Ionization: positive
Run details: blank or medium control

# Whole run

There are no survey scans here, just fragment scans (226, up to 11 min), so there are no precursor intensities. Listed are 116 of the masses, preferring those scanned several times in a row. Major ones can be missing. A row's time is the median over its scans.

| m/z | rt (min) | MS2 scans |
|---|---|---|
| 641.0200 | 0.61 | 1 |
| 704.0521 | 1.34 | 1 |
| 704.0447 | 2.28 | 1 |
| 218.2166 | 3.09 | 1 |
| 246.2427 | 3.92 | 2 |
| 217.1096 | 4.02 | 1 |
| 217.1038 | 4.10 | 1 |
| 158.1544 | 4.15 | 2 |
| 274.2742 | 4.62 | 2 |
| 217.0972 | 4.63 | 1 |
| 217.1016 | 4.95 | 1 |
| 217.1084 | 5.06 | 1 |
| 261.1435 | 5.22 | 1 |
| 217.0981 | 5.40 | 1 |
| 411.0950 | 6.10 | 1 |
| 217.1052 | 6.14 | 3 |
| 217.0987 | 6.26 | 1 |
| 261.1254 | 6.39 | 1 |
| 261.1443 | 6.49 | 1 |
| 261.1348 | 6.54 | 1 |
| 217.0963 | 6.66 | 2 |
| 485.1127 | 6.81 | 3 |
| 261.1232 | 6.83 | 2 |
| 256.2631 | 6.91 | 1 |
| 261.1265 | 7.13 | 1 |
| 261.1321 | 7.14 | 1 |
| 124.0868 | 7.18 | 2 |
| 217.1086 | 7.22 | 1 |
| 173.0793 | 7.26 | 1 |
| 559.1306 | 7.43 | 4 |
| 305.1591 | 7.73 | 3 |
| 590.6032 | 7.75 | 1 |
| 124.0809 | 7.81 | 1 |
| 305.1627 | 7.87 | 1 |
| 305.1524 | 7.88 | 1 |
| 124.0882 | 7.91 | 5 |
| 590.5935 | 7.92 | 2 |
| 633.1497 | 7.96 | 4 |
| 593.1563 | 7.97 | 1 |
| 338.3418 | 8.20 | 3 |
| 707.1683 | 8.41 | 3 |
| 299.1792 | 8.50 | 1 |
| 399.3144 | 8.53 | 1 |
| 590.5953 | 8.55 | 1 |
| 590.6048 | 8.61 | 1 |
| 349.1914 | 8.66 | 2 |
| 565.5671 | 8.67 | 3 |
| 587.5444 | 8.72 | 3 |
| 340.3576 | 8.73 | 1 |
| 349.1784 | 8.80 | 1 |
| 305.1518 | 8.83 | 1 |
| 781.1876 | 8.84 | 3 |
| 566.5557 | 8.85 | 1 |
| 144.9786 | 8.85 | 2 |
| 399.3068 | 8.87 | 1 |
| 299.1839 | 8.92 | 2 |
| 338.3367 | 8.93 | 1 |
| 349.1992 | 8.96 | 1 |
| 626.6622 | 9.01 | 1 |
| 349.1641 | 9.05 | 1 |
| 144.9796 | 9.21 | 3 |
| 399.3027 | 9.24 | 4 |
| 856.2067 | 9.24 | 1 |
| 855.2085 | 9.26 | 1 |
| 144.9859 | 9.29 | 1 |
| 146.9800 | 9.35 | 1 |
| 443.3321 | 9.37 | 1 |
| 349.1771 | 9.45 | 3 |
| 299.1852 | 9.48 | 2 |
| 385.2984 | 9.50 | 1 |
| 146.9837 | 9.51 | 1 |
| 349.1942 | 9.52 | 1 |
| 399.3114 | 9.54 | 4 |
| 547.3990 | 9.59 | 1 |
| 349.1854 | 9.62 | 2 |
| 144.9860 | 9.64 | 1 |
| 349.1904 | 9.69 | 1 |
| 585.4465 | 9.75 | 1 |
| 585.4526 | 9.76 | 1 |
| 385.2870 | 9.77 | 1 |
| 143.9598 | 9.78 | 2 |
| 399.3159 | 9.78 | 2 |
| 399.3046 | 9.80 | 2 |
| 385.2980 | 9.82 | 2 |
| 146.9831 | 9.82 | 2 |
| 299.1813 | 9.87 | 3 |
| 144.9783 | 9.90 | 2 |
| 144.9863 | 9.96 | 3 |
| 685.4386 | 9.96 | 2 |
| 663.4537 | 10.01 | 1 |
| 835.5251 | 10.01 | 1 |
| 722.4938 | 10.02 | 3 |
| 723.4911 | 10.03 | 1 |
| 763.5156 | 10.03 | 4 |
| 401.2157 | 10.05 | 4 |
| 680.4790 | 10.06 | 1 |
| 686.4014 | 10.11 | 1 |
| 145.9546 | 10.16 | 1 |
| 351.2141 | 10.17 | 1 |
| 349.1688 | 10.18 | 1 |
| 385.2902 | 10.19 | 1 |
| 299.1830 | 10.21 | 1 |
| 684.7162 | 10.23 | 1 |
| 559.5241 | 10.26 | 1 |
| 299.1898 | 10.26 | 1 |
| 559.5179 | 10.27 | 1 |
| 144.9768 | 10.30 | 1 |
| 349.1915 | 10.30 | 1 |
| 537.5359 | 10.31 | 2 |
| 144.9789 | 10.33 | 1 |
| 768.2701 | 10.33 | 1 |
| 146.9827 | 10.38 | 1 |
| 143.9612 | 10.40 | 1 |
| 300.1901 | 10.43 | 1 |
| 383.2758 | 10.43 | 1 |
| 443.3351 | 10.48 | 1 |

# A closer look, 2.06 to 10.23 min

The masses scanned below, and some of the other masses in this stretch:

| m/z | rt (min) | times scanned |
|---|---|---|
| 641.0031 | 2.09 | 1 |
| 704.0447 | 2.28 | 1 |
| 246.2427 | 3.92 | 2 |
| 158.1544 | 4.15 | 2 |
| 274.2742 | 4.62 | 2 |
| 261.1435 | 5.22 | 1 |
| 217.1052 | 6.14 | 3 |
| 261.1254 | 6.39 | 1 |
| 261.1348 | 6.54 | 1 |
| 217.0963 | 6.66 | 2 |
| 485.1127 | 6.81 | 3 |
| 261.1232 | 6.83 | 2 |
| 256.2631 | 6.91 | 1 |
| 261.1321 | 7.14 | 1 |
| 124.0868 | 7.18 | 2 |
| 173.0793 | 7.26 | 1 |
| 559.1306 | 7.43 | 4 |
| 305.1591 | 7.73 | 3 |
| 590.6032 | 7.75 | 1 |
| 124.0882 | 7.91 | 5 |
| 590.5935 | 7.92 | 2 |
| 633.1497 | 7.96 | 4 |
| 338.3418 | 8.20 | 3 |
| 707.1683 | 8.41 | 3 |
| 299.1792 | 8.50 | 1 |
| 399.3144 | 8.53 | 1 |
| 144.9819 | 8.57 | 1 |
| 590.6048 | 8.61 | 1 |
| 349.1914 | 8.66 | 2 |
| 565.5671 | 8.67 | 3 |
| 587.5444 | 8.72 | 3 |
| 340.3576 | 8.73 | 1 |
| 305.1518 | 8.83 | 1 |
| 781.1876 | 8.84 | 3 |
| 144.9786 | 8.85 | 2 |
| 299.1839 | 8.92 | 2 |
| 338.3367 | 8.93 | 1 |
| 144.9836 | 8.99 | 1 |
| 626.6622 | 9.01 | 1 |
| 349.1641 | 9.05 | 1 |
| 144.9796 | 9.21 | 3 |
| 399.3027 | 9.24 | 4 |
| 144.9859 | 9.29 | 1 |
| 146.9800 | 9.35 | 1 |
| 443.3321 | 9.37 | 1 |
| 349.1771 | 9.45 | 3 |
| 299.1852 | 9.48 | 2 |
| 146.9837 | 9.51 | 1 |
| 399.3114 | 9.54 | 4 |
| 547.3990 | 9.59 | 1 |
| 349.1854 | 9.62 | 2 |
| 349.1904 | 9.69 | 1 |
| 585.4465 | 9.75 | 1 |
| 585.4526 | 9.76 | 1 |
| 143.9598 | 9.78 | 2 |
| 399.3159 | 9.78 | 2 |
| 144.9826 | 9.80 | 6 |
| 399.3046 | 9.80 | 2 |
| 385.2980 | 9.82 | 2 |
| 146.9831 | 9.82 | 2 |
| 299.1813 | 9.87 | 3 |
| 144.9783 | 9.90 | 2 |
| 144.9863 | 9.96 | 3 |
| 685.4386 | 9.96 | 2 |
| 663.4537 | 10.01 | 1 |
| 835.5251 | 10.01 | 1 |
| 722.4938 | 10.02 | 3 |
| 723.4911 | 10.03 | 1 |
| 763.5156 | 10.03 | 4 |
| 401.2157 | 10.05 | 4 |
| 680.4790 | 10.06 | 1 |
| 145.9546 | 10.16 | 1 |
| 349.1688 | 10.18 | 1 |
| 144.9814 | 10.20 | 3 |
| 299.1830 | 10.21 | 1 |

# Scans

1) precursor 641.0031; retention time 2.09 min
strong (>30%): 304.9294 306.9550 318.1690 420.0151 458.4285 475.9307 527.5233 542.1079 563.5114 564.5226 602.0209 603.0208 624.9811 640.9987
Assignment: Likely inorganic or metal-containing ion. Confidence 0.65.

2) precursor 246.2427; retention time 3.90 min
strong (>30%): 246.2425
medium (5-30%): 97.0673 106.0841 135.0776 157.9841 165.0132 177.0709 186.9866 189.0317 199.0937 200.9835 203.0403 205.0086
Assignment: The ion is C14H32NO2+. This scan alone may not settle the call.

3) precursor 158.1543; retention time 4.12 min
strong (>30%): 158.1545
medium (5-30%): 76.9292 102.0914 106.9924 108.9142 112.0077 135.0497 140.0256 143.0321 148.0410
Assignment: The ion is C9H20NO+. This scan alone may not settle the call.

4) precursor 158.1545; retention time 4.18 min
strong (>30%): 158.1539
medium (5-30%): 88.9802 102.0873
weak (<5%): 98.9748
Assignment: The ion is C9H20NO+. This scan alone may not settle the call.

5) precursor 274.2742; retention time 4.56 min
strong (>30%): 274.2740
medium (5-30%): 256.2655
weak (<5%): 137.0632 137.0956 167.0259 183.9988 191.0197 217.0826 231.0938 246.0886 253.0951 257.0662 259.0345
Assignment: Best ion formula, uncertain: C16H36NO2+.

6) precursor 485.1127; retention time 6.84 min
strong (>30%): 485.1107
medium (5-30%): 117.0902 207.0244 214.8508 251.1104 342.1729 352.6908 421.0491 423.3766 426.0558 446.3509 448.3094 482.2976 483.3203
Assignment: Best ion formula, uncertain: C23H21F3N2NaO3S+. This ion alone may not settle the call.

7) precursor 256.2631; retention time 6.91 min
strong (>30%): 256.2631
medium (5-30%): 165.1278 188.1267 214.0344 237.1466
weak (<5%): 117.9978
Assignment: Best ion formula, uncertain: C16H34NO+.

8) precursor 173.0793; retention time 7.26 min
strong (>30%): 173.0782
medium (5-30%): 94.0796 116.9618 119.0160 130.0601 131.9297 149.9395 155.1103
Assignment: Likely inorganic or metal-containing ion. This scan alone may not settle the call. Confidence 0.68.

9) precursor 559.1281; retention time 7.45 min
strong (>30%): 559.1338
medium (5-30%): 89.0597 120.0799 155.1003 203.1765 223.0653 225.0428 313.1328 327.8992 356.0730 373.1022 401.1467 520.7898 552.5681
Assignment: Unknown.

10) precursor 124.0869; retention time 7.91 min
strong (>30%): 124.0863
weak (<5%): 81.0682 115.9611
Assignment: Best ion formula, uncertain: C6H10N3+. This scan alone may not settle the call.

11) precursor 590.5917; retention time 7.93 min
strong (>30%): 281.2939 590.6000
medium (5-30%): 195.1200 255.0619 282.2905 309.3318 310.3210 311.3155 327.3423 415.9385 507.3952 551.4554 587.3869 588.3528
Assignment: Not annotated.

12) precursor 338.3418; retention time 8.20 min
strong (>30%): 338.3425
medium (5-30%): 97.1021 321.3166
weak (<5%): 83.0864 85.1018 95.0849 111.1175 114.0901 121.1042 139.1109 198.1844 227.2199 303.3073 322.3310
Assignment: The ion is C22H44NO+.

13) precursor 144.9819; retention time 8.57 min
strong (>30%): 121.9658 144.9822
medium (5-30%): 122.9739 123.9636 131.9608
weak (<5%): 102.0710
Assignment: Likely inorganic or metal-containing ion. Confidence 0.80.

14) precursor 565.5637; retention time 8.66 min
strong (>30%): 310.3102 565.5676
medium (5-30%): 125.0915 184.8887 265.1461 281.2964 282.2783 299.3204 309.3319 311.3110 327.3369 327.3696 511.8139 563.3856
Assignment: Best ion formula, uncertain: C36H73N2O2+. This scan alone may not settle the call.

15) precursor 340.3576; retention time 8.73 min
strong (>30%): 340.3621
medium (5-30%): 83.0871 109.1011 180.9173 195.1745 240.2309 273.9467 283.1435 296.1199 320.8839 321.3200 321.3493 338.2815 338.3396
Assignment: No annotation.

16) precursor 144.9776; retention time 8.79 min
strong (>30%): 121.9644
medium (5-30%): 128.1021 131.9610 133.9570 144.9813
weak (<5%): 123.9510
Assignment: Likely inorganic or metal-containing ion. This scan alone may not settle the call. Confidence 0.78.

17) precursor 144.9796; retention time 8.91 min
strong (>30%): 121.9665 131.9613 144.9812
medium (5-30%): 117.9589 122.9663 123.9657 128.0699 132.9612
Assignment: Likely inorganic or metal-containing ion. Confidence 0.80.

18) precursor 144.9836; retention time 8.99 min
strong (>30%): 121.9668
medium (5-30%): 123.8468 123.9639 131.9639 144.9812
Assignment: Best ion formula, uncertain: C5H2N2NaS+. This scan alone may not settle the call. Some main peaks are unassigned, so the spectrum may be mixed.

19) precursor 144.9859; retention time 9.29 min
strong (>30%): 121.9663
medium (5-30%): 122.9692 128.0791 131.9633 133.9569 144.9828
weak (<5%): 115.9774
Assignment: Best ion formula, uncertain: C5H2N2NaS+. Some main peaks are unassigned, so the spectrum may be mixed.

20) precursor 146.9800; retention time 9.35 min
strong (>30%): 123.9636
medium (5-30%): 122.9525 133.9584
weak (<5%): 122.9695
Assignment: Likely inorganic or metal-containing ion. Confidence 0.80.

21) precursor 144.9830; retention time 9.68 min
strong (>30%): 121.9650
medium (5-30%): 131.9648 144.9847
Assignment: Likely inorganic or metal-containing ion. Confidence 0.80.

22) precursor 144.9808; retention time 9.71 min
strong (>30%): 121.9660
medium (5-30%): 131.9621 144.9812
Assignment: Likely inorganic or metal-containing ion. Confidence 0.80.

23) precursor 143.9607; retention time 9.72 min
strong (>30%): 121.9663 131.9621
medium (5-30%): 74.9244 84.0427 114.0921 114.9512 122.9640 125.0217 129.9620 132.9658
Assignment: Likely inorganic or metal-containing ion. This scan alone may not settle the call. Confidence 0.51.

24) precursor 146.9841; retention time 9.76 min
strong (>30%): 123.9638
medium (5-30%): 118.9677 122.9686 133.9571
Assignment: Likely inorganic or metal-containing ion. Confidence 0.80.

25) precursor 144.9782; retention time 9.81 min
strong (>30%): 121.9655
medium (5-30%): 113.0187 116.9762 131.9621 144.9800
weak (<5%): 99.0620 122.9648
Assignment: Likely inorganic or metal-containing ion. Confidence 0.80.

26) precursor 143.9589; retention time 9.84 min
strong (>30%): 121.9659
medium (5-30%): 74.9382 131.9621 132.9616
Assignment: Likely inorganic or metal-containing ion. Confidence 0.80.

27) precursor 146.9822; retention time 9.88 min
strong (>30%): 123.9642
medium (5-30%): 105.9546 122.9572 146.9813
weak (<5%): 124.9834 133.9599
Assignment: Likely inorganic or metal-containing ion. Confidence 0.80.

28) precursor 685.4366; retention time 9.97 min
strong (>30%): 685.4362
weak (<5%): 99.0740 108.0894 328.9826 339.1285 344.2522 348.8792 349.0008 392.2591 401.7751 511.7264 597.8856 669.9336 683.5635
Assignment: Best ion formula, uncertain: C42H63NaO4P+. This ion alone may not settle the call.

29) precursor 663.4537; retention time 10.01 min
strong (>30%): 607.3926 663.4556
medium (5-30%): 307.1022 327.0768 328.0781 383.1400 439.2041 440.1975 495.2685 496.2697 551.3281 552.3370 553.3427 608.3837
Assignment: [M+H]+ of C42H63O4P, probably Tris(2,4-di-tert-butylphenyl)phosphate, CC(C)(C)c1ccc(OP(=O)(Oc2ccc(C(C)(C)C)cc2C(C)(C)C)Oc2ccc(C(C)(C)C)cc2C(C)(C)C)c(C(C)(C)C)c1.

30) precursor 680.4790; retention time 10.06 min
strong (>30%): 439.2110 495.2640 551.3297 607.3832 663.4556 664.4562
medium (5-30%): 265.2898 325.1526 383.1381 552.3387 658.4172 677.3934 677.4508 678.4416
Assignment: Comes out with scan 29, and together they fit one molecule, C42H63O4P, as [M+H]+ there and [M+NH4]+ here. [M+NH4]+ of C42H63O4P; best candidate, uncertain: Tris(2,4-di-tert-butylphenyl)phosphate, CC(C)(C)c1ccc(OP(=O)(Oc2ccc(C(C)(C)C)cc2C(C)(C)C)Oc2ccc(C(C)(C)C)cc2C(C)(C)C)c(C(C)(C)C)c1.

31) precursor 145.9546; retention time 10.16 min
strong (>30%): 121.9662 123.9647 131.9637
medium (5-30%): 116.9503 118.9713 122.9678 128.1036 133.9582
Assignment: Likely inorganic or metal-containing ion. Confidence 0.80.

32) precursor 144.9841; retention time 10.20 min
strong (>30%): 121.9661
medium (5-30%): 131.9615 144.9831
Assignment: Likely inorganic or metal-containing ion. Confidence 0.80.

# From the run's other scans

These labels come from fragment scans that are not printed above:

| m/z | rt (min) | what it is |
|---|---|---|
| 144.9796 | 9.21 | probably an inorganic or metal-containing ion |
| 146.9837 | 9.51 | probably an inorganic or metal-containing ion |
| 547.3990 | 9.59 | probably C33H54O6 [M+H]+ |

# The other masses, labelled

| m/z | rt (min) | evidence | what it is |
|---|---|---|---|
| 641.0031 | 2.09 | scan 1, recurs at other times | probably an inorganic or metal-containing ion (perhaps background, or a peak's tail) |
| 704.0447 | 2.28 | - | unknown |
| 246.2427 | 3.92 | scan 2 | probably C14H32NO2+ |
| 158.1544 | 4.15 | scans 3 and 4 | probably C9H20NO+ |
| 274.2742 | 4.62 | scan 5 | tentatively C16H36NO2+ |
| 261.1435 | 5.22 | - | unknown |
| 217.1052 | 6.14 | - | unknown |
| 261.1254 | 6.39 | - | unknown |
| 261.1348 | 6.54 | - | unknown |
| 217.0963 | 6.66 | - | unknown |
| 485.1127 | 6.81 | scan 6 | tentatively C23H21F3N2NaO3S+ |
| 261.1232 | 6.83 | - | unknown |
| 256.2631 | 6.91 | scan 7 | tentatively C16H34NO+ |
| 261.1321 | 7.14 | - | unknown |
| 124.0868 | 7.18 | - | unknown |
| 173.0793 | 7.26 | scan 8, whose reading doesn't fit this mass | unknown |
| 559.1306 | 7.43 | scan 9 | unknown |
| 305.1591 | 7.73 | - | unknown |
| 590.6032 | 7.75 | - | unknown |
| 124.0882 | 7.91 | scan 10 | tentatively C6H10N3+ |
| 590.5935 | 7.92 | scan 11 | unknown |
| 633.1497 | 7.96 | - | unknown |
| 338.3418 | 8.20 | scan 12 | probably C22H44NO+ |
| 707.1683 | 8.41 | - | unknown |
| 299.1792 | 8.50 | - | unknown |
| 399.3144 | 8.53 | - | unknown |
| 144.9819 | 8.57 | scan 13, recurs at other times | probably an inorganic or metal-containing ion (perhaps background, or a peak's tail) |
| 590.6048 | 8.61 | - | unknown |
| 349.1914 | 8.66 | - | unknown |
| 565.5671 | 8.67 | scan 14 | tentatively C36H73N2O2+ |
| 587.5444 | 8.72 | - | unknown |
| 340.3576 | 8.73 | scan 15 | unknown |
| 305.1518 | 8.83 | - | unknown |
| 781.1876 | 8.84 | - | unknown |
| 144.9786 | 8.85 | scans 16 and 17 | probably an inorganic or metal-containing ion |
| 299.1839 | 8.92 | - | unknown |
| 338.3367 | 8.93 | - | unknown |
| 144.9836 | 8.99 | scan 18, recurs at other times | tentatively C5H2N2NaS+ (the spectrum may be mixed) (perhaps background, or a peak's tail) |
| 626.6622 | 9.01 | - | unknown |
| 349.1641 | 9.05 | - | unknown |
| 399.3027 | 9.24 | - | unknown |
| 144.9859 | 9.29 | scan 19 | tentatively C5H2N2NaS+ (the spectrum may be mixed) |
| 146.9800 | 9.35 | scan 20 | probably an inorganic or metal-containing ion |
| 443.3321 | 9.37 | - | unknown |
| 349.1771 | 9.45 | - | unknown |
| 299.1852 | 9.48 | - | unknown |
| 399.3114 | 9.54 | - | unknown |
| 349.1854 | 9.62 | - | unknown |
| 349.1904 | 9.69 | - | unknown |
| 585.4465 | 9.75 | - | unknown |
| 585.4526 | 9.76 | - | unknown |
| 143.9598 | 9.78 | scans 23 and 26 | probably an inorganic or metal-containing ion |
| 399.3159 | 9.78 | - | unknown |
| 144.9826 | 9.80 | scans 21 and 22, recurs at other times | probably an inorganic or metal-containing ion (perhaps background, or a peak's tail) |
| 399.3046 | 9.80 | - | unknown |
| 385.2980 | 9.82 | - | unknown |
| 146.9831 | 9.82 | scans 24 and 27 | probably an inorganic or metal-containing ion |
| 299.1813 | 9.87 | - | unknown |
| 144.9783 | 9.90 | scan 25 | probably an inorganic or metal-containing ion |
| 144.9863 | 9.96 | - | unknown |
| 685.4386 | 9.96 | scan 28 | tentatively C42H63NaO4P+ |
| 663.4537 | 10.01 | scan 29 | likely Tris(2,4-di-tert-butylphenyl)phosphate, C42H63O4P [M+H]+, usually a lab contaminant |
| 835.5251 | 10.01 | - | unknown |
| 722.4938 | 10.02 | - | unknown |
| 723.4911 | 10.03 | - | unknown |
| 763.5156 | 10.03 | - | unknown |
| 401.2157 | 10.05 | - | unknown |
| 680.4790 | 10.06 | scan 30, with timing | probably [M+NH4]+ of the molecule that gives 663.4537 (likely Tris(2,4-di-tert-butylphenyl)phosphate), usually a lab contaminant |
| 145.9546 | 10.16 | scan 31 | probably an inorganic or metal-containing ion |
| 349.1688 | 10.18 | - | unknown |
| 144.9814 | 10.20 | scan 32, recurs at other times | probably an inorganic or metal-containing ion (perhaps background, or a peak's tail) |
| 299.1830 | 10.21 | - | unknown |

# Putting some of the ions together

- At 10.01 min, 2 masses probably come from one molecule, likely Tris(2,4-di-tert-butylphenyl)phosphate (C42H63O4P), usually a lab contaminant: 663.4537 [M+H]+ and 680.4790 [M+NH4]+.